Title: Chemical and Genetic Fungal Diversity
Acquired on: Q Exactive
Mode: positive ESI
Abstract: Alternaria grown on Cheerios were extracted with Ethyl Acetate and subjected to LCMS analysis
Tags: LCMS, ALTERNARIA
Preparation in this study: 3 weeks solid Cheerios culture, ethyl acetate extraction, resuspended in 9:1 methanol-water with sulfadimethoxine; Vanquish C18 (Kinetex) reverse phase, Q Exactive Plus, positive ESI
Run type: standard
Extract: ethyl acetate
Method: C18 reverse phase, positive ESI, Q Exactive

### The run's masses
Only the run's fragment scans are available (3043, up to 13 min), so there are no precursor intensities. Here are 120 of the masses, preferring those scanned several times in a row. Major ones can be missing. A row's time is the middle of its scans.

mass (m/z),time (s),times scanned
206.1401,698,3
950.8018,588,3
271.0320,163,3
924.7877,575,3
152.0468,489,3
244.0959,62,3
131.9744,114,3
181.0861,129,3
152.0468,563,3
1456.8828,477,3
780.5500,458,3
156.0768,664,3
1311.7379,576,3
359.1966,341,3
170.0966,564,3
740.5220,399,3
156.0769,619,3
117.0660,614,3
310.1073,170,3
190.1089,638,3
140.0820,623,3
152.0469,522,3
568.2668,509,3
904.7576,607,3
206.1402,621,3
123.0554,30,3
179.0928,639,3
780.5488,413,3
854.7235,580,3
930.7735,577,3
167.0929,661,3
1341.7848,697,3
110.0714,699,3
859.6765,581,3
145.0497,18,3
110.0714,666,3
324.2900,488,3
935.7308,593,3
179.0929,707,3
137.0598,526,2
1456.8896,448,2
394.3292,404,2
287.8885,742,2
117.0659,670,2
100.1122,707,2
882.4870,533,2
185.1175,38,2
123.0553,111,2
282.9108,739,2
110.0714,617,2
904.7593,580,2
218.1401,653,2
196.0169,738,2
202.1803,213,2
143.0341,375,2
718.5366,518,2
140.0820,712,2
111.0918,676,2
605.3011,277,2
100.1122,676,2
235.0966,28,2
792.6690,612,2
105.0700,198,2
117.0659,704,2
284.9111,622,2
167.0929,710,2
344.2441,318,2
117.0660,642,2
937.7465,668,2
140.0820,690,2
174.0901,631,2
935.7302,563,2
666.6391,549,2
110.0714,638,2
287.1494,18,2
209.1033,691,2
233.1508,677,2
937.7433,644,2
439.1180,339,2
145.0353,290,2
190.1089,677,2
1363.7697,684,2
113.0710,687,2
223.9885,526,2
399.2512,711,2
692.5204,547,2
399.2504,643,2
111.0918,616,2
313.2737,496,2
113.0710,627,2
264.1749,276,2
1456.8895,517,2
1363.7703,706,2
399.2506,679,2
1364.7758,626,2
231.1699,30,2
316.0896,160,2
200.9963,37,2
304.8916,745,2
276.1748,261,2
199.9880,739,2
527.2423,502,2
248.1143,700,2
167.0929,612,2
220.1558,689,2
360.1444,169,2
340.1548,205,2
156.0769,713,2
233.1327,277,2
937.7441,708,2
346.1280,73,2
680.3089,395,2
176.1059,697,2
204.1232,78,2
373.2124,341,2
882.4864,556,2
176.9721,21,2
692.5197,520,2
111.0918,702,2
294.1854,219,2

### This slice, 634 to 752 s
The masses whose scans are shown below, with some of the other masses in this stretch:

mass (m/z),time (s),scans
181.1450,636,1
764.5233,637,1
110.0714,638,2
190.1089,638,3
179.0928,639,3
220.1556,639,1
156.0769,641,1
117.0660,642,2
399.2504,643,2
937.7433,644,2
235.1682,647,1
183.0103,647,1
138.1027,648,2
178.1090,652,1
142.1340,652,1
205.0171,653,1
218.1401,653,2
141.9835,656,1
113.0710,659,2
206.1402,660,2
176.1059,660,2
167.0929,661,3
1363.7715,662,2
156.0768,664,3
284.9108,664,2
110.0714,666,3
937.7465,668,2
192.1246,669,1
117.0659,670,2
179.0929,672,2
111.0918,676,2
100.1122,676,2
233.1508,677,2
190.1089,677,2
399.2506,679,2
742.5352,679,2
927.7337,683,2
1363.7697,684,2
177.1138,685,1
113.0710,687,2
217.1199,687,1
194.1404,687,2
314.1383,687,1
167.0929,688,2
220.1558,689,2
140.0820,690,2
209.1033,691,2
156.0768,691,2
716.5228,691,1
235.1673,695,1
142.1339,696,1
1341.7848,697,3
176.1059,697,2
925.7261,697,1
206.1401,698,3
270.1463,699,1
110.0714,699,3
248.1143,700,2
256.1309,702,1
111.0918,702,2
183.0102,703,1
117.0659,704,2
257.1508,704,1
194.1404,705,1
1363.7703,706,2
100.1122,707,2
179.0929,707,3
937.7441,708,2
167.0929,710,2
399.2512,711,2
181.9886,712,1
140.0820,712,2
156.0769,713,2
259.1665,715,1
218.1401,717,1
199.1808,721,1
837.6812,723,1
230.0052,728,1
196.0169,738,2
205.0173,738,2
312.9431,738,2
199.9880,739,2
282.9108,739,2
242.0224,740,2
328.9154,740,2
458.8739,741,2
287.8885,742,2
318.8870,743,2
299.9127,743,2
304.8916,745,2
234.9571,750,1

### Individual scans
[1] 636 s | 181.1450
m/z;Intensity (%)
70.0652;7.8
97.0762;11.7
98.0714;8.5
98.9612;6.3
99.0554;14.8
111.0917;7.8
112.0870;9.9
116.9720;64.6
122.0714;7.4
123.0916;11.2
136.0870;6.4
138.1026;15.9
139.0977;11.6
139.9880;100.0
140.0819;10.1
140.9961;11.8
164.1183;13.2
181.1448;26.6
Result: Tentative composition C9H17N4+. Some main peaks are unassigned, so the spectrum may be mixed.

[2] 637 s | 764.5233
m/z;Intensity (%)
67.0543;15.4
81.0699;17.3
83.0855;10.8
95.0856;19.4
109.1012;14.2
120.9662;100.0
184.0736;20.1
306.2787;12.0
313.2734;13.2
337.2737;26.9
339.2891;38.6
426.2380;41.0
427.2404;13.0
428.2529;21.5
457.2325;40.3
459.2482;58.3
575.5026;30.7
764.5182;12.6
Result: Tentative composition C41H76NNaO8P+. This ion alone may not settle the call. Estimated probability 0.65.
Peaks: 67.0543: C5H7+; 81.0699: C6H9+; 83.0855: C6H11+; 95.0856: C7H11+; 109.1012: C8H13+; 306.2787: C20H36NO+; 313.2734: C19H37O3+; 337.2737: C21H37O3+; 339.2891: C21H39O3+; 426.2380: C20H38NNaO5P+; 428.2529: C20H40NNaO5P+; 457.2325: C21H39NaO7P+; 459.2482: C21H41NaO7P+; 764.5182: C41H76NNaO8P+ (precursor)

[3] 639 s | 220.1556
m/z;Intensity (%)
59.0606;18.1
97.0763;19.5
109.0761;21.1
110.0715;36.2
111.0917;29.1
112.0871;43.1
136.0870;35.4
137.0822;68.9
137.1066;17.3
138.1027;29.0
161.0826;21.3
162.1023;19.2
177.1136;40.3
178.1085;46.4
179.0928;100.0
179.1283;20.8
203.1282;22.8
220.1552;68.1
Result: Tentative composition C11H18N5+. Estimated probability 0.52.
Peaks: 59.0606: C2H7N2+; 97.0763: C5H9N2+; 109.0761: C6H9N2+; 110.0715: C5H8N3+; 111.0917: C6H11N2+; 112.0871: C5H10N3+; 136.0870: C7H10N3+ loss of C4H8N2; 137.0822: C6H9N4+ loss of C5H9N; 137.1066: C8H13N2+ loss of C3H5N3; 138.1027: C7H12N3+ loss of C4H6N2; 161.0826: C8H9N4+ loss of C3H9N; 162.1023: C9H12N3+ loss of C2H6N2; 178.1085: C8H12N5+ loss of C3H6; 179.1283: C9H15N4+ loss of C2H3N; 220.1552: C11H18N5+ (precursor)

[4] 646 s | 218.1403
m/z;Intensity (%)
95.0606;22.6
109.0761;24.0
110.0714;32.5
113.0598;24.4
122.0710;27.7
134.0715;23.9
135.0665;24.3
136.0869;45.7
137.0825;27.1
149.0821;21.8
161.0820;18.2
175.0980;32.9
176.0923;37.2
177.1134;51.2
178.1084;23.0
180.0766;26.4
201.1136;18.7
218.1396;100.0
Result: Tentative composition C11H16N5+. Estimated probability 0.56.
Peaks: 95.0606: C5H7N2+; 109.0761: C6H9N2+; 110.0714: C5H8N3+; 122.0710: C6H8N3+ loss of C5H8N2; 134.0715: C7H8N3+ loss of C4H8N2; 135.0665: C6H7N4+ loss of C5H9N; 136.0869: C7H10N3+ loss of C4H6N2; 137.0825: C6H9N4+ loss of C5H7N; 149.0821: C7H9N4+ loss of C4H7N; 161.0820: C8H9N4+ loss of C3H7N; 175.0980: C9H11N4+ loss of C2H5N; 176.0923: C8H10N5+ loss of C3H6; 178.1084: C8H12N5+ loss of C3H4; 201.1136: C11H13N4+ loss of NH3; 218.1396: C11H16N5+ (precursor)

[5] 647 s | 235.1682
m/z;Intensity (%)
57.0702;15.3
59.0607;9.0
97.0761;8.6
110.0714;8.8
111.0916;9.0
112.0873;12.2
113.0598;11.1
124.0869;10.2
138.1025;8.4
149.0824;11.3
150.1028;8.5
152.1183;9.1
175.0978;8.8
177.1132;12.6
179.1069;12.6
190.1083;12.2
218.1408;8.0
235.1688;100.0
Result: Precursor loses NH3 to 218.1408. Fragments with one fitting formula: 152.1183 C8H14N3+, 150.1028 C8H12N3+, 149.0824 C7H9N4+, 138.1025 C7H12N3+, 124.0869 C6H10N3+, 113.0598 C6H9O2+, 112.0873 C5H10N3+, 110.0714 C5H8N3+, 59.0607 C2H7N2+, 57.0702 C4H9+. Possible markers: 110.0714 (histidine immonium). No formula scored well. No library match.

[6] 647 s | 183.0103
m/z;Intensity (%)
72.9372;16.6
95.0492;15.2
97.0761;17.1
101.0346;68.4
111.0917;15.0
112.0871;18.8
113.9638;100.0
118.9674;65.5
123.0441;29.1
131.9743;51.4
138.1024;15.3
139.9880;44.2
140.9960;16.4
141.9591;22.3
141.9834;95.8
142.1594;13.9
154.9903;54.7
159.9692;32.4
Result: Fragments with one fitting formula: 123.0441 C7H7O2+, 95.0492 C6H7O+. No formula scored well. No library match.

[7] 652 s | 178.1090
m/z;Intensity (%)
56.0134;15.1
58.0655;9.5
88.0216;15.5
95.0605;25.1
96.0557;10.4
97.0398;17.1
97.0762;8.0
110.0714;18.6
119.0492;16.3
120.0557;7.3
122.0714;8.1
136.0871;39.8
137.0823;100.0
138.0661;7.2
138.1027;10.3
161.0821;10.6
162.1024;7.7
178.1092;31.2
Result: Ion formula C8H12N5+; adduct and structure open. Estimated probability 1.00.
Peaks: 58.0655: C3H8N+; 95.0605: C5H7N2+ loss of C3H5N3; 96.0557: C4H6N3+ loss of C4H6N2; 97.0762: C5H9N2+ loss of C3H3N3; 110.0714: C5H8N3+ loss of C3H4N2; 120.0557: C6H6N3+ loss of C2H6N2; 122.0714: C6H8N3+ loss of C2H4N2; 136.0871: C7H10N3+ loss of CH2N2; 137.0823: C6H9N4+ loss of C2H3N; 138.1027: C7H12N3+ loss of CN2; 161.0821: C8H9N4+ loss of NH3; 178.1092: C8H12N5+ (precursor)

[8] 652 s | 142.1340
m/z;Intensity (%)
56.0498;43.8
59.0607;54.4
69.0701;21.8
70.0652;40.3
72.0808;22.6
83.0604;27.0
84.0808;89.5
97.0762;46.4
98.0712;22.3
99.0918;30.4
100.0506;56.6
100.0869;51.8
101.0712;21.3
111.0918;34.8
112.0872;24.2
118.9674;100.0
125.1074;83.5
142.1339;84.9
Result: Ion formula C7H16N3+; adduct and structure open. Estimated probability 0.96.
Peaks: 56.0498: C3H6N+ loss of C4H10N2; 59.0607: C2H7N2+ loss of C5H9N; 69.0701: C5H9+ loss of C2H7N3; 70.0652: C4H8N+ loss of C3H8N2; 72.0808: C4H10N+ loss of C3H6N2; 83.0604: C4H7N2+ loss of C3H9N; 84.0808: C5H10N+ loss of C2H6N2; 97.0762: C5H9N2+ loss of C2H7N; 98.0712: C4H8N3+ loss of C3H8; 99.0918: C5H11N2+ loss of C2H5N; 100.0869: C4H10N3+ loss of C3H6; 111.0918: C6H11N2+ loss of CH5N; 112.0872: C5H10N3+ loss of C2H6; 125.1074: C7H13N2+ loss of NH3; 142.1339: C7H16N3+ (precursor)

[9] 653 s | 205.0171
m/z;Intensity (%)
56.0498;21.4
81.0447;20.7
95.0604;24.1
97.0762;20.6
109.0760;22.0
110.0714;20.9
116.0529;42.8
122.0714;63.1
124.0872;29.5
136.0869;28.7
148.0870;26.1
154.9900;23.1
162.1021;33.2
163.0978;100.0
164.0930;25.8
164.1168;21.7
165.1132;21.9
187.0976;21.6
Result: No formula scored well. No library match.

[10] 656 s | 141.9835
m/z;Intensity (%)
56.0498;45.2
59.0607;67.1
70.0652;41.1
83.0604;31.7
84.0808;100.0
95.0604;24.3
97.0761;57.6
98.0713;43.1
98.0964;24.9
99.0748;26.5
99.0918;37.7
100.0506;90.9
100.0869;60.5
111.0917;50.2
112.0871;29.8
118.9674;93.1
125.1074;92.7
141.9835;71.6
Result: No formula scored well. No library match.

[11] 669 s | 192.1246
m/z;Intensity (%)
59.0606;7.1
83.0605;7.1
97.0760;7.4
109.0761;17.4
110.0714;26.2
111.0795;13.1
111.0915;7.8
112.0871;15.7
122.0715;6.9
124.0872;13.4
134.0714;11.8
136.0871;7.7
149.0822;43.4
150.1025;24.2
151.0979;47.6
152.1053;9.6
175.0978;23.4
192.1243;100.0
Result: Ion formula C9H14N5+; adduct and structure open. Estimated probability 0.98.
Peaks: 59.0606: C2H7N2+; 83.0605: C4H7N2+; 97.0760: C5H9N2+ loss of C4H5N3; 109.0761: C6H9N2+ loss of C3H5N3; 110.0714: C5H8N3+ loss of C4H6N2; 111.0915: C6H11N2+ loss of C3H3N3; 112.0871: C5H10N3+ loss of C4H4N2; 122.0715: C6H8N3+ loss of C3H6N2; 124.0872: C6H10N3+ loss of C3H4N2; 134.0714: C7H8N3+ loss of C2H6N2; 136.0871: C7H10N3+ loss of C2H4N2; 149.0822: C7H9N4+ loss of C2H5N; 150.1025: C8H12N3+ loss of CH2N2; 151.0979: C7H11N4+ loss of C2H3N; 152.1053: C7H12N4+•; 175.0978: C9H11N4+ loss of NH3; 192.1243: C9H14N5+ (precursor)

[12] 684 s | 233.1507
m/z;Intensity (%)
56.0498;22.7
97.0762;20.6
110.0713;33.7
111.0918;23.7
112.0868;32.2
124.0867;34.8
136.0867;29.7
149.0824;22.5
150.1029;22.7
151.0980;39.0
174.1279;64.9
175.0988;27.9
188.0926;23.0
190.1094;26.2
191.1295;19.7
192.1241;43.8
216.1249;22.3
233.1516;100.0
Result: Ion formula C11H17N6+; adduct and structure open. This ion alone may not settle the call. Estimated probability 0.96.
Peaks: 56.0498: C3H6N+; 97.0762: C5H9N2+; 110.0713: C5H8N3+; 111.0918: C6H11N2+; 112.0868: C5H10N3+; 124.0867: C6H10N3+; 136.0867: C7H10N3+ loss of C4H7N3; 149.0824: C7H9N4+ loss of C4H8N2; 150.1029: C8H12N3+ loss of C3H5N3; 151.0980: C7H11N4+ loss of C4H6N2; 175.0988: C9H11N4+ loss of C2H6N2; 188.0926: C9H10N5+ loss of C2H7N; 190.1094: C9H12N5+ loss of C2H5N; 191.1295: C10H15N4+ loss of CH2N2; 192.1241: C9H14N5+ loss of C2H3N; 216.1249: C11H14N5+ loss of NH3; 233.1516: C11H17N6+ (precursor)

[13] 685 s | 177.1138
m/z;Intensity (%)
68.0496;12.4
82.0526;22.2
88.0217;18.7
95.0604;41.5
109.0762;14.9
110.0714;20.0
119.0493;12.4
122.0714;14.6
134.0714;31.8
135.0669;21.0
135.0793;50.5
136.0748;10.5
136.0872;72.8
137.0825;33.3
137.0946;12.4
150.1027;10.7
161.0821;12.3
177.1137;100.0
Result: Tentative composition C9H13N4+. Estimated probability 0.59.
Peaks: 68.0496: C4H6N+; 95.0604: C5H7N2+ loss of C4H6N2; 109.0762: C6H9N2+ loss of C3H4N2; 110.0714: C5H8N3+ loss of C4H5N; 122.0714: C6H8N3+ loss of C3H5N; 134.0714: C7H8N3+ loss of C2H5N; 135.0669: C6H7N4+ loss of C3H6; 135.0793: C7H9N3+•; 136.0748: C6H8N4+•; 136.0872: C7H10N3+ loss of C2H3N; 137.0825: C6H9N4+ loss of C3H4; 137.0946: C7H11N3+•; 150.1027: C8H12N3+ loss of HCN; 161.0821: C8H9N4+ loss of CH4; 177.1137: C9H13N4+ (precursor)

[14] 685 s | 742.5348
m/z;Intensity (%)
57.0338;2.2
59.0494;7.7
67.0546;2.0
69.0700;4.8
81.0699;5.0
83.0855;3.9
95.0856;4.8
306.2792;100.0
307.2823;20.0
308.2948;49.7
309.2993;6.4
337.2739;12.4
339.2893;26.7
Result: [M+H]+ of C41H76NO8P; a weak lead is LNAPE 18:1/N-18:2, CCCCCC=CCC=CCCCCCCCC(=O)NCCOP(=O)(O)OCC(O)COC(=O)CCCCCCCC=CCCCCCCCC or something close to it. Estimated probability 0.55. Likely class: Glycerophospholipids.
Peaks: 59.0494: C3H7O+; 69.0700: C5H9+; 81.0699: C6H9+; 95.0856: C7H11+; 306.2792: C20H36NO+; 308.2948: C20H38NO+; 337.2739: C21H37O3+; 339.2893: C21H39O3+

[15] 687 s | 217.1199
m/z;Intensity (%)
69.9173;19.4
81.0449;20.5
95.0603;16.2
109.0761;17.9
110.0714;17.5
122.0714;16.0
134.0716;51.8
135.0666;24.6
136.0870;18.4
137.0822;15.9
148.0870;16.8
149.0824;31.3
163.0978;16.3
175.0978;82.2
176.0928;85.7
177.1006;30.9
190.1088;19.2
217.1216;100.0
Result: Tentative composition C10H13N6+. Estimated probability 0.74.
Peaks: 81.0449: C4H5N2+; 95.0603: C5H7N2+; 109.0761: C6H9N2+; 110.0714: C5H8N3+; 122.0714: C6H8N3+ loss of C4H5N3; 134.0716: C7H8N3+ loss of C3H5N3; 135.0666: C6H7N4+ loss of C4H6N2; 136.0870: C7H10N3+ loss of C3H3N3; 137.0822: C6H9N4+ loss of C4H4N2; 148.0870: C8H10N3+ loss of C2H3N3; 149.0824: C7H9N4+ loss of C3H4N2; 163.0978: C8H11N4+ loss of C2H2N2; 175.0978: C9H11N4+ loss of CH2N2; 176.0928: C8H10N5+ loss of C2H3N; 177.1006: C8H11N5+•; 190.1088: C9H12N5+ loss of HCN; 217.1216: C10H13N6+ (precursor)

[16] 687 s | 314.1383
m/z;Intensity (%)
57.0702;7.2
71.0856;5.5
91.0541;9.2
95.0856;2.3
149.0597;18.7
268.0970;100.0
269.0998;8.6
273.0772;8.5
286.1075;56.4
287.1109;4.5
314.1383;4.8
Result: [M+H]+ of C18H19NO4; probably Coumarin 314, CCOC(=O)c1cc2cc3c4c(c2oc1=O)CCCN4CCC3 or a near isomer. Estimated probability 0.82. Likely class: Coumarins and derivatives.
Peaks: 57.0702: C4H9+; 71.0856: C5H11+; 91.0541: C7H7+; 149.0597: C9H9O2+; 268.0970: C16H14NO3+ loss of C2H6O; 286.1075: C16H16NO4+ loss of C2H4; 314.1383: C18H20NO4+ (precursor)
Possible structures for C18H19NO4 [M+H]+ (probability): Coumarin 314, CCOC(=O)c1cc2cc3c4c(c2oc1=O)CCCN4CCC3 (0.47); none of these (0.53)

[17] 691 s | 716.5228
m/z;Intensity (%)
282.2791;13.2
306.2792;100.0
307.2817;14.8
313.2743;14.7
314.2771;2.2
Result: Likely formula C39H74NO8P ([M+H]+, ion C39H75NO8P+). Estimated probability 0.96. Likely class: Glycerophospholipids.
Peaks: 282.2791: C18H36NO+; 306.2792: C20H36NO+; 313.2743: C19H37O3+

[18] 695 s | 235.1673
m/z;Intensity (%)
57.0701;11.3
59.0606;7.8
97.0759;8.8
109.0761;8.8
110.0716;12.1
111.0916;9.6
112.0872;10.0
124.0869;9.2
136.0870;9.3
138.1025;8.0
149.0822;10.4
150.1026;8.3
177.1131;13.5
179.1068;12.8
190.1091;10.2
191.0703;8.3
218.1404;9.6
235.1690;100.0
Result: Precursor loses NH3 to 218.1404, C2H7N to 190.1091. Fragments with one fitting formula: 150.1026 C8H12N3+, 149.0822 C7H9N4+, 138.1025 C7H12N3+, 136.0870 C7H10N3+, 124.0869 C6H10N3+, 112.0872 C5H10N3+, 110.0716 C5H8N3+, 59.0606 C2H7N2+, 57.0701 C4H9+. Possible markers: 110.0716 (histidine immonium). No formula scored well. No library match.

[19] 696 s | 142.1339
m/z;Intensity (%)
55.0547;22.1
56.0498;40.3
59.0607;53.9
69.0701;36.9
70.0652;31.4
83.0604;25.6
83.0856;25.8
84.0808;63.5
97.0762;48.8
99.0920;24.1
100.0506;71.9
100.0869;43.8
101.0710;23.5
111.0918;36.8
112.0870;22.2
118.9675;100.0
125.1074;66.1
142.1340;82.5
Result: Ion formula C7H16N3+; adduct and structure open. Estimated probability 0.96.
Peaks: 55.0547: C4H7+ loss of C3H9N3; 56.0498: C3H6N+ loss of C4H10N2; 59.0607: C2H7N2+ loss of C5H9N; 69.0701: C5H9+ loss of C2H7N3; 70.0652: C4H8N+ loss of C3H8N2; 83.0604: C4H7N2+ loss of C3H9N; 83.0856: C6H11+ loss of CH5N3; 84.0808: C5H10N+ loss of C2H6N2; 97.0762: C5H9N2+ loss of C2H7N; 99.0920: C5H11N2+ loss of C2H5N; 100.0869: C4H10N3+ loss of C3H6; 111.0918: C6H11N2+ loss of CH5N; 112.0870: C5H10N3+ loss of C2H6; 125.1074: C7H13N2+ loss of NH3; 142.1340: C7H16N3+ (precursor)

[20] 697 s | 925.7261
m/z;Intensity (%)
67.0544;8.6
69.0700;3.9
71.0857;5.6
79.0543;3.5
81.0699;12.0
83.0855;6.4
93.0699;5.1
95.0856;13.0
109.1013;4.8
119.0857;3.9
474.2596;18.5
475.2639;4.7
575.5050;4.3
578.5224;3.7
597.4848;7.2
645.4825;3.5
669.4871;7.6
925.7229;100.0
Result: Ion formula C59H98NaO6+; adduct and structure open. Estimated probability 0.93. Likely class: Glycerolipids.
Peaks: 67.0544: C5H7+; 69.0700: C5H9+; 71.0857: C5H11+; 79.0543: C6H7+; 81.0699: C6H9+; 83.0855: C6H11+; 93.0699: C7H9+; 95.0856: C7H11+; 109.1013: C8H13+; 119.0857: C9H11+; 575.5050: C37H67O4+; 597.4848: C37H66NaO4+; 669.4871: C43H66NaO4+; 925.7229: C59H98NaO6+ (precursor)

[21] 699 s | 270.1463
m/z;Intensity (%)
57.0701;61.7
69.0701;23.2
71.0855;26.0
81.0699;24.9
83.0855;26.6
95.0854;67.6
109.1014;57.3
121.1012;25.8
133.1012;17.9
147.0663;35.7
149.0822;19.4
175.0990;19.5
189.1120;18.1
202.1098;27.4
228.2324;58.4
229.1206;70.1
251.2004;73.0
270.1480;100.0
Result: Fragments with one fitting formula: 149.0822 C7H9N4+, 147.0663 C7H7N4+, 133.1012 C10H13+, 121.1012 C9H13+, 109.1014 C8H13+, 95.0854 C7H11+, 83.0855 C6H11+, 81.0699 C6H9+, 71.0855 C5H11+, 69.0701 C5H9+, 57.0701 C4H9+. No formula scored well. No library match.

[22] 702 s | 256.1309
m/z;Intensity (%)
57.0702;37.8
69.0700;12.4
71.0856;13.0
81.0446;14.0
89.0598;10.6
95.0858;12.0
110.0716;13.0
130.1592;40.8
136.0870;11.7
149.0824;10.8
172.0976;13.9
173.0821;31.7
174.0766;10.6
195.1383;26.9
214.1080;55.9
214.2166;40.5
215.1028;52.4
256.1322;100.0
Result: Fragments with one fitting formula: 173.0821 C9H9N4+, 149.0824 C7H9N4+, 136.0870 C7H10N3+, 130.1592 C8H20N+, 110.0716 C5H8N3+, 95.0858 C7H11+, 89.0598 C4H9O2+, 81.0446 C4H5N2+, 71.0856 C5H11+, 69.0700 C5H9+, 57.0702 C4H9+. Possible markers: 110.0716 (histidine immonium), 89.0598 (polyethylene glycol unit). No formula scored well. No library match.

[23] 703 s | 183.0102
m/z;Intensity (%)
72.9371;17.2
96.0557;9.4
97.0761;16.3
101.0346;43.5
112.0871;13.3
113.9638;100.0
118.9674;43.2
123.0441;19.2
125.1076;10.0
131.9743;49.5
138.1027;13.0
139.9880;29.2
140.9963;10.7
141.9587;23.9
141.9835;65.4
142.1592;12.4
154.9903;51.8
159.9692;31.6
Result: Fragments with one fitting formula: 123.0441 C7H7O2+. No formula scored well. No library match.

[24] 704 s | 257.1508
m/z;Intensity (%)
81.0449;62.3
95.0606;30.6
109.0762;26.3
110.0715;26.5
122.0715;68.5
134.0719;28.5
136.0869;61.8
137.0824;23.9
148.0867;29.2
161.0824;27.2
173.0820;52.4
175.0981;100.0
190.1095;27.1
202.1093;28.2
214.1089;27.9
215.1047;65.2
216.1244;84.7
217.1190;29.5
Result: Precursor loses C3H6 to 215.1047. Tentative formulas, best first: C13H17N6+ 0.52. Assuming C13H17N6+: assigned ions: 217.1190 C10H13N6+, 216.1244 C11H14N5+, 215.1047 C10H11N6+, 214.1089 C11H12N5+, 202.1093 C10H12N5+, 190.1095 C9H12N5+, 175.0981 C9H11N4+, 173.0820 C9H9N4+, 161.0824 C8H9N4+, 148.0867 C8H10N3+, 137.0824 C6H9N4+, 136.0869 C7H10N3+, 134.0719 C7H8N3+, 122.0715 C6H8N3+, 110.0715 C5H8N3+, 109.0762 C6H9N2+, 95.0606 C5H7N2+, 81.0449 C4H5N2+. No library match.

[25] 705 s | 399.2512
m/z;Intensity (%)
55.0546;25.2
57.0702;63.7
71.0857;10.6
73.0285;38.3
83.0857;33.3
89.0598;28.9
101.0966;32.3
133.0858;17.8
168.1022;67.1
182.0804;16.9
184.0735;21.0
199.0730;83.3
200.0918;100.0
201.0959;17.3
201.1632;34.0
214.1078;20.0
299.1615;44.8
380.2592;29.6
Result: Tentative composition C18H40O7P+. Estimated probability 0.78.
Peaks: 55.0546: C4H7+; 57.0702: C4H9+; 71.0857: C5H11+; 73.0285: C3H5O2+; 83.0857: C6H11+; 89.0598: C4H9O2+; 101.0966: C6H13O+; 133.0858: C6H13O3+; 199.0730: C6H16O5P+; 201.1632: C15H21+; 299.1615: C12H28O6P+

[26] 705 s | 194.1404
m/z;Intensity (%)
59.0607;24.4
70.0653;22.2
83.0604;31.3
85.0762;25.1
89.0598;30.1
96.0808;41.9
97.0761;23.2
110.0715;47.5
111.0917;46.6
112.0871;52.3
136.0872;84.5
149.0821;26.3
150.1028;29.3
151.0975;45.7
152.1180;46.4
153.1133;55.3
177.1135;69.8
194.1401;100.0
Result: Ion formula C9H16N5+; adduct and structure open. Estimated probability 1.00.
Peaks: 59.0607: C2H7N2+; 70.0653: C4H8N+; 83.0604: C4H7N2+; 85.0762: C4H9N2+; 96.0808: C6H10N+ loss of C3H6N4; 97.0761: C5H9N2+ loss of C4H7N3; 110.0715: C5H8N3+ loss of C4H8N2; 111.0917: C6H11N2+ loss of C3H5N3; 112.0871: C5H10N3+ loss of C4H6N2; 136.0872: C7H10N3+ loss of C2H6N2; 149.0821: C7H9N4+ loss of C2H7N; 150.1028: C8H12N3+ loss of CH4N2; 151.0975: C7H11N4+ loss of C2H5N; 152.1180: C8H14N3+ loss of CH2N2; 153.1133: C7H13N4+ loss of C2H3N; 194.1401: C9H16N5+ (precursor)

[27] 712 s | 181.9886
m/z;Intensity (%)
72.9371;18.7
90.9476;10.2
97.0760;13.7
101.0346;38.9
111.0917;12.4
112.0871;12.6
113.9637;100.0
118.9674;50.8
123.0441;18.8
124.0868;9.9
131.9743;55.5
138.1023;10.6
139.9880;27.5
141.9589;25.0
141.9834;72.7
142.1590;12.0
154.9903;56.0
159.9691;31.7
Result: No formula scored well. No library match.

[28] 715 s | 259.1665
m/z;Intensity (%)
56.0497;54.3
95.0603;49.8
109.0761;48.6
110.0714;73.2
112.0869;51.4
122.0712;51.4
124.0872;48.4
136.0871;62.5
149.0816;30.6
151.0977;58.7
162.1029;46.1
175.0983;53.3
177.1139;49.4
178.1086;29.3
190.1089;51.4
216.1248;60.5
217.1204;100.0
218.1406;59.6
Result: Precursor loses C3H6 to 217.1204. Fragments with one fitting formula: 162.1029 C9H12N3+, 151.0977 C7H11N4+, 136.0871 C7H10N3+, 124.0872 C6H10N3+, 122.0712 C6H8N3+, 112.0869 C5H10N3+, 110.0714 C5H8N3+, 109.0761 C6H9N2+, 95.0603 C5H7N2+, 56.0497 C3H6N+. Possible markers: 110.0714 (histidine immonium). Tentative formulas, best first: C13H19N6+ 0.33. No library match.

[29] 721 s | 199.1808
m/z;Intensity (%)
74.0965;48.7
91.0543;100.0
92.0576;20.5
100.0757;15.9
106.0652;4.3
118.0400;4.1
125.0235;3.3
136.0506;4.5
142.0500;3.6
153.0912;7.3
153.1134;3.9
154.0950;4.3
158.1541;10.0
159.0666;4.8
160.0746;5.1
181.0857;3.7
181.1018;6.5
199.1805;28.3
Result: Likely formula C11H22N2O ([M+H]+, ion C11H23N2O+). Estimated probability 0.87. Likely class: Organic carbonic acids and derivatives. A better scan would help confirm this.
Peaks: 74.0965: C4H12N+; 91.0543: C7H7+; 100.0757: C5H10NO+ loss of C6H13N; 106.0652: C7H8N+; 158.1541: C9H20NO+ loss of C2H3N; 199.1805: C11H23N2O+ (precursor)
Possible structures for C11H22N2O [M+H]+ (probability): 3-cyclohexyl-1,1-diethylurea, CCN(CC)C(=O)NC1CCCCC1 (0.34); 3-(cyclopentylmethyl)-1,1-diethylurea, CCN(CC)C(=O)NCC1CCCC1 (0.04); none of these (0.62)

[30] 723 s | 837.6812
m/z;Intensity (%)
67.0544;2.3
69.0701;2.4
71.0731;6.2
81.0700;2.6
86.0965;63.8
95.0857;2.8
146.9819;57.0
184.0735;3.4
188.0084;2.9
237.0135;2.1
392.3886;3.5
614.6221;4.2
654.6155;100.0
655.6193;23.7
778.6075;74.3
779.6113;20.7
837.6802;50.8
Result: Precursor loses C3H9N to 778.6075. Fragments with one fitting formula: 86.0965 C5H12N+. No formula scored well. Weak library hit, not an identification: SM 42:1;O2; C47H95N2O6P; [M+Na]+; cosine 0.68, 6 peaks.

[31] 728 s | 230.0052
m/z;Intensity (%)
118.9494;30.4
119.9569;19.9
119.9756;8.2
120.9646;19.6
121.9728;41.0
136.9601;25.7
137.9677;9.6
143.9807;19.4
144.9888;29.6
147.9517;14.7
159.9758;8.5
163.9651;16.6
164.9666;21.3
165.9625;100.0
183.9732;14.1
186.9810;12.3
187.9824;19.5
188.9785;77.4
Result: Likely inorganic or metal-containing ion. Estimated probability 0.80.

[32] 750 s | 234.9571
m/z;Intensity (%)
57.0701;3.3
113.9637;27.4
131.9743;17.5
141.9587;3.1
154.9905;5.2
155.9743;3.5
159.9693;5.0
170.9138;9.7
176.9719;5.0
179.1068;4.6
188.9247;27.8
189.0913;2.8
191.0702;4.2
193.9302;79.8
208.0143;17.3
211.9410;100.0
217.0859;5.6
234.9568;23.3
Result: Likely inorganic or metal-containing ion. Estimated probability 0.80.

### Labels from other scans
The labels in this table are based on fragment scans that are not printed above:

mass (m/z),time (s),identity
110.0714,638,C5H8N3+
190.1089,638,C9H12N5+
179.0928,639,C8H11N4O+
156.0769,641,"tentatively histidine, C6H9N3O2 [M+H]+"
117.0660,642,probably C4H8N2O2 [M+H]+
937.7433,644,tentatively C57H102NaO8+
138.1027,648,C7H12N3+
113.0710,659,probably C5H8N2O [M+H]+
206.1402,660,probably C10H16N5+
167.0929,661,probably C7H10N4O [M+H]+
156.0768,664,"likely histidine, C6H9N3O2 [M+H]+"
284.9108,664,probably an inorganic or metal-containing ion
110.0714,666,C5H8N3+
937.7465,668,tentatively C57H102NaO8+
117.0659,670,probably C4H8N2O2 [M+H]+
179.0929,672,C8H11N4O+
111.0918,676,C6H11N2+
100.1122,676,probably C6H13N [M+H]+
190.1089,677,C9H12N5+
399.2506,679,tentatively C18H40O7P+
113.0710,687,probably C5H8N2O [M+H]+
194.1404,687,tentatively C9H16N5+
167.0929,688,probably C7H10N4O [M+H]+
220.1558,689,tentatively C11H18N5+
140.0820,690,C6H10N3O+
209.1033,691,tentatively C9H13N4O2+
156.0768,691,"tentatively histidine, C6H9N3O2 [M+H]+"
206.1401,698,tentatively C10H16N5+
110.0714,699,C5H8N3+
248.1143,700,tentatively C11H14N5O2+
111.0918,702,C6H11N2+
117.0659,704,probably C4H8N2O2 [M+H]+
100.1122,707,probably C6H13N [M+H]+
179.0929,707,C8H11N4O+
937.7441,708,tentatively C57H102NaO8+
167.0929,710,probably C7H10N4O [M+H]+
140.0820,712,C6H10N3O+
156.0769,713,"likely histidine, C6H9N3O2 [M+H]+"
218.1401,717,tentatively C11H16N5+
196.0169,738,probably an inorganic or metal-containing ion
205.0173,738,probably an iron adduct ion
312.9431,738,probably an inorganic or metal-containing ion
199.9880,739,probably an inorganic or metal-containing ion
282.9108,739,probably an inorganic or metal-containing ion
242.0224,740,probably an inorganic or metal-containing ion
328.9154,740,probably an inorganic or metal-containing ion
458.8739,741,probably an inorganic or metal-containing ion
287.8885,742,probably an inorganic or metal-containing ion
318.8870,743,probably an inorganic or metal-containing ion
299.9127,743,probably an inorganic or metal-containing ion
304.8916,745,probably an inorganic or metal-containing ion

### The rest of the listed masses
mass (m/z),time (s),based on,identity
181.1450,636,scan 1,tentatively C9H17N4+ (the spectrum may be mixed)
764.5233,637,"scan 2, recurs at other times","tentatively C41H76NNaO8P+ (perhaps background, or a peak's tail)"
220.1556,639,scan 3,tentatively C11H18N5+
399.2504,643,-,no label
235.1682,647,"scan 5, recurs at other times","no label (perhaps background, or a peak's tail)"
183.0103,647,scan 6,no label
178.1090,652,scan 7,C8H12N5+
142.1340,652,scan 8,C7H16N3+
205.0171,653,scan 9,no label
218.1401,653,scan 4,tentatively C11H16N5+
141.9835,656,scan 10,no label
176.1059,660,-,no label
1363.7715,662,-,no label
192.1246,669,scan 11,C9H14N5+
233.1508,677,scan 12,probably C11H17N6+
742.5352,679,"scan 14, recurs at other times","tentatively LNAPE 18:1/N-18:2 or an isomer, C41H76NO8P [M+H]+ (perhaps background, or a peak's tail)"
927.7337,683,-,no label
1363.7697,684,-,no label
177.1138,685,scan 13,tentatively C9H13N4+
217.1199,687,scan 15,tentatively C10H13N6+
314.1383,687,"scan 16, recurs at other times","likely Coumarin 314 or an isomer, C18H19NO4 [M+H]+, usually a lab contaminant (perhaps background, or a peak's tail)"
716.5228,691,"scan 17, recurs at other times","probably C39H74NO8P [M+H]+ (perhaps background, or a peak's tail)"
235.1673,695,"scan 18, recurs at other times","no label (perhaps background, or a peak's tail)"
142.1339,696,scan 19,C7H16N3+
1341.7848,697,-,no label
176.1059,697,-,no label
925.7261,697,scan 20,C59H98NaO6+
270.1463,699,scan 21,no label
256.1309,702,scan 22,no label
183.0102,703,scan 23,no label
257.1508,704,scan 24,no label
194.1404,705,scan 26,C9H16N5+
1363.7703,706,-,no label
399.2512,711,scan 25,tentatively C18H40O7P+
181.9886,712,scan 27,no label
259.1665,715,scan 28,no label
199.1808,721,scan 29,probably C11H22N2O [M+H]+
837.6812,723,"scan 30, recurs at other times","no label (perhaps background, or a peak's tail)"
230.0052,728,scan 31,probably an inorganic or metal-containing ion
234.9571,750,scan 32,probably an inorganic or metal-containing ion